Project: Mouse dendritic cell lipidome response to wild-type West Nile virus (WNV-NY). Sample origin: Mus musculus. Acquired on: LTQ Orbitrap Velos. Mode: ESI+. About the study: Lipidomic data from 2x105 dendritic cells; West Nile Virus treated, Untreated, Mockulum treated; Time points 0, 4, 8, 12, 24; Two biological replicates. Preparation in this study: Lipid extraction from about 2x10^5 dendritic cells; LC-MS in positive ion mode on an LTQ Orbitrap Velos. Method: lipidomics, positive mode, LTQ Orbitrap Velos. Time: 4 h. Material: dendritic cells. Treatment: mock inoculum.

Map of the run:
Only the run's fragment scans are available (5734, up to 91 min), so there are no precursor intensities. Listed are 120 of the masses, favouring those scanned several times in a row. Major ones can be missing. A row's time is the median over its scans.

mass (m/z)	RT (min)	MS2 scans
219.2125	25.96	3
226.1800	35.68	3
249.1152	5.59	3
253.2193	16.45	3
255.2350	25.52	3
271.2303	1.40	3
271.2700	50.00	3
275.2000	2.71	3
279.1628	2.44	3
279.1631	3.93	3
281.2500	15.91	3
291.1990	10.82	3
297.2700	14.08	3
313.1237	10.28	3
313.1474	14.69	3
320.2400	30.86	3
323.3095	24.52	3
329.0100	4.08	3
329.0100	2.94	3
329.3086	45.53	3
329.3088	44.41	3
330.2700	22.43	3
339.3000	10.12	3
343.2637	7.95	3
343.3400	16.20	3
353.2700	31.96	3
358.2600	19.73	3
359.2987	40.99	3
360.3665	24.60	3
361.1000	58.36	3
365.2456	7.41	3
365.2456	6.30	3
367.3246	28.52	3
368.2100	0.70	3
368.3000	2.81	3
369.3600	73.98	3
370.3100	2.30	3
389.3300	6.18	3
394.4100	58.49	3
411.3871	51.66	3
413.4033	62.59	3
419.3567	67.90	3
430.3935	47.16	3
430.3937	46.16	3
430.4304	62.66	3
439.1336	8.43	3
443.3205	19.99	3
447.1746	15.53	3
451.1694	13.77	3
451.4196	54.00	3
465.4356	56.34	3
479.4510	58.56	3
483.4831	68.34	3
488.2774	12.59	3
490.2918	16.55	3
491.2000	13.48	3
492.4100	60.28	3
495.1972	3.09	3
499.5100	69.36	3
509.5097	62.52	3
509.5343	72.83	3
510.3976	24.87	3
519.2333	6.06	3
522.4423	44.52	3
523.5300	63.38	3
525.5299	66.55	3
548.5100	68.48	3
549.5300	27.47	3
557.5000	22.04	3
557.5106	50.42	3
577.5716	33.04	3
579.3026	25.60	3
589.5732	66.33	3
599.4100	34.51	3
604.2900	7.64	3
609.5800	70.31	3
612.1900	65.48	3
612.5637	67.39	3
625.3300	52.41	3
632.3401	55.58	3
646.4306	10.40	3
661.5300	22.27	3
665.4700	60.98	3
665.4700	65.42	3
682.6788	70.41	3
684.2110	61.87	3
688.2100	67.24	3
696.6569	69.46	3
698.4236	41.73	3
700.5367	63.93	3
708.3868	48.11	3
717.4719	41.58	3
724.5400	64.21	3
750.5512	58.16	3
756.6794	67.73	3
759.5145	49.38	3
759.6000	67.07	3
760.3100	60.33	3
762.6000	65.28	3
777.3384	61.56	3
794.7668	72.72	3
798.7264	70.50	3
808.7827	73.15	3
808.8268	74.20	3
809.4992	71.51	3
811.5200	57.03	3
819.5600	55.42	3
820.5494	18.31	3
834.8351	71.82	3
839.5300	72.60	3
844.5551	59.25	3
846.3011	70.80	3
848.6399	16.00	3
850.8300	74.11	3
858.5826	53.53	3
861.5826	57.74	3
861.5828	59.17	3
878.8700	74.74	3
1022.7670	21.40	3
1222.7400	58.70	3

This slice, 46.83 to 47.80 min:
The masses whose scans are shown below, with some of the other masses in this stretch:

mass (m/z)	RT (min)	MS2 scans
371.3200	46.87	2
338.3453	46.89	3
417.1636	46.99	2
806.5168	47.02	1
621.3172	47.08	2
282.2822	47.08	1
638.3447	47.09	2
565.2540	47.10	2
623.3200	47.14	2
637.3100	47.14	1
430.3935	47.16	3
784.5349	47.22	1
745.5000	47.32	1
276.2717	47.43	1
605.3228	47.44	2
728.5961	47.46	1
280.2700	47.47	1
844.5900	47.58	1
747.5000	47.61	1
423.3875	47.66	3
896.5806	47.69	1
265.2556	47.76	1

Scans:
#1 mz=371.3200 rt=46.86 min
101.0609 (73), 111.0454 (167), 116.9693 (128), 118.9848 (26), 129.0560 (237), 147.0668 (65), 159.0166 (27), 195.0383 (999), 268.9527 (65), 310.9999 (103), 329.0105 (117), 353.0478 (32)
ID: The ion is C22H43O4+. Some main peaks are unassigned, so the spectrum may be mixed.

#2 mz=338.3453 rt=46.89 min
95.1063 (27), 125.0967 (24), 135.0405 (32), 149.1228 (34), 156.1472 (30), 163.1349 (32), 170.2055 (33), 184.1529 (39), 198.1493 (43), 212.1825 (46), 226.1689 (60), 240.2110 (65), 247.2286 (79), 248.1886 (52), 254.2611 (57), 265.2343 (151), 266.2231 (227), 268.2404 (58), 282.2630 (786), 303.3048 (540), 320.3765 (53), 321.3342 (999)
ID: The ion is C22H44NO+. This scan alone may not settle the call. Some main peaks are unassigned, so the spectrum may be mixed.

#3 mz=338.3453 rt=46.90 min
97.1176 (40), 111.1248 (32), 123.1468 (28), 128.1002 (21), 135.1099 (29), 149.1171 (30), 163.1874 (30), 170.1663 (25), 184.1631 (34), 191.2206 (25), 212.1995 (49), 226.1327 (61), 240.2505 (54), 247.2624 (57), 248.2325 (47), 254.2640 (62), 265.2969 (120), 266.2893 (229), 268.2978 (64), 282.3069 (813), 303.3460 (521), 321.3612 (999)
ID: The ion is C22H44NO+. This scan alone may not settle the call. Some main peaks are unassigned, so the spectrum may be mixed.

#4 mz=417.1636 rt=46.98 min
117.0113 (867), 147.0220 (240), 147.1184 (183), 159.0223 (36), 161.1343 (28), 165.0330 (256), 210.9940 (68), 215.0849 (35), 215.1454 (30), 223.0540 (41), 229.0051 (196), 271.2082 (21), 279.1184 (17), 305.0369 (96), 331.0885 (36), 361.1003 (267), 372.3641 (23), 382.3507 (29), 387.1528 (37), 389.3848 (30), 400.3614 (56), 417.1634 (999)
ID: [M+H]+ of C19H30O6P2; a weak lead is CC(C)(C)c1ccc(OP2OCC3(COP(O)OC3)CO2)c(C(C)(C)C)c1 or something close to it. (p = 0.52).
Candidates for C19H30O6P2 [M+H]+, with the chance of each:
CC(C)(C)c1ccc(OP2OCC3(COP(O)OC3)CO2)c(C(C)(C)C)c1 35%
CC(C)(C)c1cccc(C(C)(C)C)c1OP1OCC2(COP(O)OC2)CO1 (in silico) 3%
not listed 62%
Fragment ions:
147.0220 C5H8O3P+
147.1184 C11H15+
159.0223 C6H8O3P+
210.9940 C5H9O5P2+
223.0540 C11H12O3P+
229.0051 C5H11O6P2+
305.0369 C11H15O6P2+
331.0885 C14H21O5P2+ loss of C5H10O
361.1003 C15H23O6P2+ loss of C4H8
387.1528 C18H29O5P2+ loss of CH2O
417.1634 C19H31O6P2+ precursor

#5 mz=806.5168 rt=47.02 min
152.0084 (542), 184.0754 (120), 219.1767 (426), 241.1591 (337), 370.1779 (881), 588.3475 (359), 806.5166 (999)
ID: [M+Na]+ of C48H69N3O6; a weak lead is CC(C)Cc1cc(Cn2c(=O)n(Cc3cc(CC(C)C)c(O)c(C(C)(C)C)c3)c(=O)n(Cc3cc(CC(C)C)c(O)c(C(C)(C)C)c3)c2=O)cc(C(C)(C)C)c1O or something close to it. (p = 0.51). Class: Benzene and substituted derivatives.
Fragment ions:
152.0084 C3H3N3NaO3+
184.0754 C10H11NNaO+
219.1767 C15H23O+
241.1591 C15H22NaO+
806.5166 C48H69N3NaO6+ precursor

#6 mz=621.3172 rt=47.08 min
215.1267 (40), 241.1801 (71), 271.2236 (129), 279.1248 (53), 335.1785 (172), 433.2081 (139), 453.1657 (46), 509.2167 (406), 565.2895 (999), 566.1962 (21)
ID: Likely formula C33H50O7P2 ([M+H]+, ion C33H51O7P2+). (p = 0.89). Class: Benzene and substituted derivatives. This scan alone may not settle the call.
Candidates for C33H50O7P2 [M+H]+, with the chance of each:
CC(C)(C)c1ccc(OP2OCC3(CO2)COP(=O)(Oc2ccc(C(C)(C)C)cc2C(C)(C)C)OC3)c(C(C)(C)C)c1 29%
CC(C)(C)c1ccc(OP2(=O)OCC3(CO2)COP(=O)(c2ccc(C(C)(C)C)cc2C(C)(C)C)OC3)c(C(C)(C)C)c1 (in silico) 3%
not listed 68%
Fragment ions:
433.2081 C24H35O3P2+
453.1657 C22H31O6P2+
565.2895 C30H47O6P2+ loss of C3H4O

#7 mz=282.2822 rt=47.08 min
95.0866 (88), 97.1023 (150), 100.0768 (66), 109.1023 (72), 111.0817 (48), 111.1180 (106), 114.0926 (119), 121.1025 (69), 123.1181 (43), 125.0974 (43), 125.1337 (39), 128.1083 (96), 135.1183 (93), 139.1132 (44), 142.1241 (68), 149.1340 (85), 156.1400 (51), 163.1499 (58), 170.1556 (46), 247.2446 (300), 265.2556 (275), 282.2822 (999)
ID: A weak lead: FA 18:1 amide, C18H35NO, [M+H]+. (p = 0.53).
Fragment ions:
95.0866 C7H11+
97.1023 C7H13+
100.0768 C5H10NO+
109.1023 C8H13+
111.0817 C7H11O+
111.1180 C8H15+
114.0926 C6H12NO+
121.1025 C9H13+
123.1181 C9H15+
125.0974 C8H13O+
125.1337 C9H17+
128.1083 C7H14NO+
135.1183 C10H15+
139.1132 C9H15O+
142.1241 C8H16NO+
149.1340 C11H17+
156.1400 C9H18NO+
170.1556 C10H20NO+
247.2446 C18H31+ loss of H2O + NH3
265.2556 C18H33O+ loss of NH3
282.2822 C18H36NO+ precursor

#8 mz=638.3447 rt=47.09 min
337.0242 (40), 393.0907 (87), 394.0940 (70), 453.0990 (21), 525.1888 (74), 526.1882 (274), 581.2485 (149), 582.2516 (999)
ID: Tentative composition C33H54NO7P2+. This ion alone may not settle the call. Some main peaks are unassigned, so the spectrum may be mixed.

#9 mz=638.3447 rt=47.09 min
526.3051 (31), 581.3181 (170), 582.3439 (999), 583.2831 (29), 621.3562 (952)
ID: Tentative composition C33H54NO7P2+. This ion alone may not settle the call.

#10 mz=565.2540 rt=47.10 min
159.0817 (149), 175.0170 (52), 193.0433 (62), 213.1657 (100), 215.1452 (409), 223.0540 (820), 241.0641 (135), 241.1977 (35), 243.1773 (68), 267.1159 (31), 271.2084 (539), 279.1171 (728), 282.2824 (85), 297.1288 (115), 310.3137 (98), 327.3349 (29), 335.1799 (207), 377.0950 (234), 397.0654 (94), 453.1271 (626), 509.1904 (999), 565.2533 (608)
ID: Tentative composition C29H43O7P2+. (p = 0.58).
Fragment ions:
159.0817 C11H11O+
175.0170 C6H8O4P+
213.1657 C16H21+
215.1452 C15H19O+
223.0540 C11H12O3P+
241.0641 C11H14O4P+
243.1773 C17H23O+
271.2084 C19H27O+
377.0950 C15H23O7P2+
397.0654 C17H19O7P2+
453.1271 C21H27O7P2+
509.1904 C25H35O7P2+ loss of C4H8
565.2533 C29H43O7P2+ precursor

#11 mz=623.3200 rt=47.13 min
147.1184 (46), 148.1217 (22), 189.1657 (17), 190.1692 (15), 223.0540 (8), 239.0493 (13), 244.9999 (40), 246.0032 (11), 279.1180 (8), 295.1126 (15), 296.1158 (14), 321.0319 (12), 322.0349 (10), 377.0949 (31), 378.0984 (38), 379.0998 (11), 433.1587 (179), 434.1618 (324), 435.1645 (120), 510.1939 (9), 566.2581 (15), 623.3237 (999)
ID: Tentative composition C33H51O7P2+. What was isolated is the M+2 isotope of that ion.

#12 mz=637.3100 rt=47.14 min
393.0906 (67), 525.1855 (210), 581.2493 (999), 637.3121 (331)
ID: Formula candidates: C29H49O15+, score 0.47. Precursor loses C4H8 to 581.2493.

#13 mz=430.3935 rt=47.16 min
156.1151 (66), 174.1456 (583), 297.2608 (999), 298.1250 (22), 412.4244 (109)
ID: The ion is C25H52NO4+. This scan alone may not settle the call. Some main peaks are unassigned, so the spectrum may be mixed.

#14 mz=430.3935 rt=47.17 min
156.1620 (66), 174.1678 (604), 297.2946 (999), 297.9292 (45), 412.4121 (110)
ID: The ion is C25H52NO4+. This scan alone may not settle the call. Some main peaks are unassigned, so the spectrum may be mixed.

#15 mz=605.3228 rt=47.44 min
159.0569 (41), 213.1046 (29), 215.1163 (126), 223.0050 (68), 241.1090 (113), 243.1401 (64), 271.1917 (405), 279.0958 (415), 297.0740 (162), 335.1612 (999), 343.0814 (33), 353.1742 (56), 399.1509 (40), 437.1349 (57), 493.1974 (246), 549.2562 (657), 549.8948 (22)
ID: Likely Bis (2,4-di-tert-butylphenyl) pentaerythritol diphosphite, CC(C)(C)c1ccc(OP2OCC3(CO2)COP(Oc2ccc(C(C)(C)C)cc2C(C)(C)C)OC3)c(C(C)(C)C)c1 (C33H50O6P2, [M+H]+). (p = 0.72). Class: Benzene and substituted derivatives. This scan alone may not settle the call.
Candidates for C33H50O6P2 [M+H]+, with the chance of each:
Bis (2,4-di-tert-butylphenyl) pentaerythritol diphosphite, CC(C)(C)c1ccc(OP2OCC3(CO2)COP(Oc2ccc(C(C)(C)C)cc2C(C)(C)C)OC3)c(C(C)(C)C)c1 72%
not listed 28%
Fragment ions:
243.1401 C16H19O2+
437.1349 C21H27O6P2+
493.1974 C25H35O6P2+
549.2562 C29H43O6P2+ loss of C4H8

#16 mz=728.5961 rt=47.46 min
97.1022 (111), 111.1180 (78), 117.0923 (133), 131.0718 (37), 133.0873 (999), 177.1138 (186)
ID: [M+NH4]+ of C38H78O11; a weak lead is CCCCCCCCCCCCCCCCCCOCCOCCOCCOCCOCCOCCOCCOCCOCCOCCO or something close to it. (p = 0.52). Class: Organooxygen compounds.
Candidates for C38H78O11 [M+NH4]+, with the chance of each:
CCCCCCCCCCCCCCCCCCOCCOCCOCCOCCOCCOCCOCCOCCOCCOCCO 37%
not listed 63%
Fragment ions:
97.1022 C7H13+
111.1180 C8H15+
117.0923 C6H13O2+

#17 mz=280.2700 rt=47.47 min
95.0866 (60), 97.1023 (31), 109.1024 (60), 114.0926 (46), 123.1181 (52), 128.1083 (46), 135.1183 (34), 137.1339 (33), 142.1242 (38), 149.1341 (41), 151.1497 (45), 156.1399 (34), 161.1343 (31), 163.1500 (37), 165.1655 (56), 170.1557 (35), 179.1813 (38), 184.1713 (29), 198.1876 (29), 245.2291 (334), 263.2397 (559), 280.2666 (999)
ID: No confident match or formula.

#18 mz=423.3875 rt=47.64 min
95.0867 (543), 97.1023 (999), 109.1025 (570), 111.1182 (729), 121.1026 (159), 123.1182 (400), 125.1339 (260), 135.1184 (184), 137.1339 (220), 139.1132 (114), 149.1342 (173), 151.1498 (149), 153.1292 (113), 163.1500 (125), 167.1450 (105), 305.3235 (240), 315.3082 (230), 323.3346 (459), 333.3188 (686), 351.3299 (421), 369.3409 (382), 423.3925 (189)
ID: Tentative composition C27H51O3+. (p = 0.81).
Fragment ions:
95.0867 C7H11+
97.1023 C7H13+
109.1025 C8H13+
111.1182 C8H15+
121.1026 C9H13+
123.1182 C9H15+
125.1339 C9H17+
135.1184 C10H15+
137.1339 C10H17+
139.1132 C9H15O+
149.1342 C11H17+
151.1498 C11H19+
153.1292 C10H17O+
163.1500 C12H19+
167.1450 C11H19O+
305.3235 C22H41+
323.3346 C22H43O+
333.3188 C23H41O+ loss of C4H10O2
351.3299 C23H43O2+ loss of C4H8O
369.3409 C23H45O3+ loss of C4H6
423.3925 C27H51O3+ precursor

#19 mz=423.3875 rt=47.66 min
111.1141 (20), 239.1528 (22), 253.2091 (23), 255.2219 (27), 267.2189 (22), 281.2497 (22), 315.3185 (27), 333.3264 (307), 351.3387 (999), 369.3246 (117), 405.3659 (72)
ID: Tentative composition C27H51O3+. This scan alone may not settle the call. Some main peaks are unassigned, so the spectrum may be mixed.

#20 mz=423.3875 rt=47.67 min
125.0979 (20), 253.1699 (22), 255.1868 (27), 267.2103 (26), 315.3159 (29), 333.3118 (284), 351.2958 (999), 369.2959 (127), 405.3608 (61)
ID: Tentative composition C27H51O3+. This scan alone may not settle the call. Some main peaks are unassigned, so the spectrum may be mixed.

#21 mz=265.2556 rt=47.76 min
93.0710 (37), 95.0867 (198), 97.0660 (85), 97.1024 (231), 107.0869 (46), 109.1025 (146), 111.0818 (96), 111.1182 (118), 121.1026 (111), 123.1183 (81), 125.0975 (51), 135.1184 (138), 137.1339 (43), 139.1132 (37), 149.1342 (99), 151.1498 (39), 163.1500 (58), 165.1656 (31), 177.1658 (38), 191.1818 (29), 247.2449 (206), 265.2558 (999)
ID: The ion is C18H33O+. (p = 1.00). Class: Fatty Acyls.
Fragment ions:
93.0710 C7H9+
95.0867 C7H11+
97.0660 C6H9O+
97.1024 C7H13+
107.0869 C8H11+
109.1025 C8H13+
111.0818 C7H11O+
111.1182 C8H15+
121.1026 C9H13+
123.1183 C9H15+
125.0975 C8H13O+
135.1184 C10H15+
137.1339 C10H17+
139.1132 C9H15O+
149.1342 C11H17+
151.1498 C11H19+
163.1500 C12H19+
165.1656 C12H21+
177.1658 C13H21+ loss of C5H12O
191.1818 C14H23+ loss of C4H10O
247.2449 C18H31+ loss of H2O
265.2558 C18H33O+ precursor

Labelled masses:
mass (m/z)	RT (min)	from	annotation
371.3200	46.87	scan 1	probably C22H43O4+ (the spectrum may be mixed)
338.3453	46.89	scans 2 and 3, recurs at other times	probably C22H44NO+ (the spectrum may be mixed) (perhaps background, or a peak's tail)
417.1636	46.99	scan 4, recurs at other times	tentatively CC(C)(C)c1ccc(OP2OCC3(COP(O)OC3)CO2)c(C(C)(C)C)c1 or an isomer, C19H30O6P2 [M+H]+, usually a lab contaminant (perhaps background, or a peak's tail)
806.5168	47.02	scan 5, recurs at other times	tentatively CC(C)Cc1cc(Cn2c(=O)n(Cc3cc(CC(C)C)c(O)c(C(C)(C)C)c3)c(=O)n(Cc3cc(CC(C)C)c(O)c(C(C)(C)C)c3)c2=O)cc(C(C)(C)C)c1O or an isomer, C48H69N3O6 [M+Na]+, usually a lab contaminant (perhaps background, or a peak's tail)
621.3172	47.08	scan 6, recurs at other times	probably C33H50O7P2 [M+H]+ (perhaps background, or a peak's tail)
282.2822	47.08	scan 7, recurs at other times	tentatively FA 18:1 amide, C18H35NO [M+H]+, usually a lab contaminant (perhaps background, or a peak's tail)
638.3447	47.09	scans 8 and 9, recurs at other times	tentatively C33H54NO7P2+ (the spectrum may be mixed) (perhaps background, or a peak's tail)
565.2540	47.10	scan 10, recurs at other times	tentatively C29H43O7P2+ (perhaps background, or a peak's tail)
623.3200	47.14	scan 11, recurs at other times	perhaps an isotope peak of C33H51O7P2+ (perhaps background, or a peak's tail)
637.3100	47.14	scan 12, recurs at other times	unknown (perhaps background, or a peak's tail)
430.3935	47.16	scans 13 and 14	probably C25H52NO4+ (the spectrum may be mixed)
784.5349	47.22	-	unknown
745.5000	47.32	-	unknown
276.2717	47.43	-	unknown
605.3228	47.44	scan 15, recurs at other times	likely Bis (2,4-di-tert-butylphenyl) pentaerythritol diphosphite, C33H50O6P2 [M+H]+, usually a lab contaminant (perhaps background, or a peak's tail)
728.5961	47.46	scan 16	tentatively CCCCCCCCCCCCCCCCCCOCCOCCOCCOCCOCCOCCOCCOCCOCCOCCO or an isomer, C38H78O11 [M+NH4]+, usually a lab contaminant
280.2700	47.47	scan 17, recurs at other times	unknown (perhaps background, or a peak's tail)
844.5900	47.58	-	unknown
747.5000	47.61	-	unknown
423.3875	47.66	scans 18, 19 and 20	tentatively C27H51O3+
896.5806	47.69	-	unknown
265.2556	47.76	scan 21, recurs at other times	C18H33O+ (perhaps background, or a peak's tail)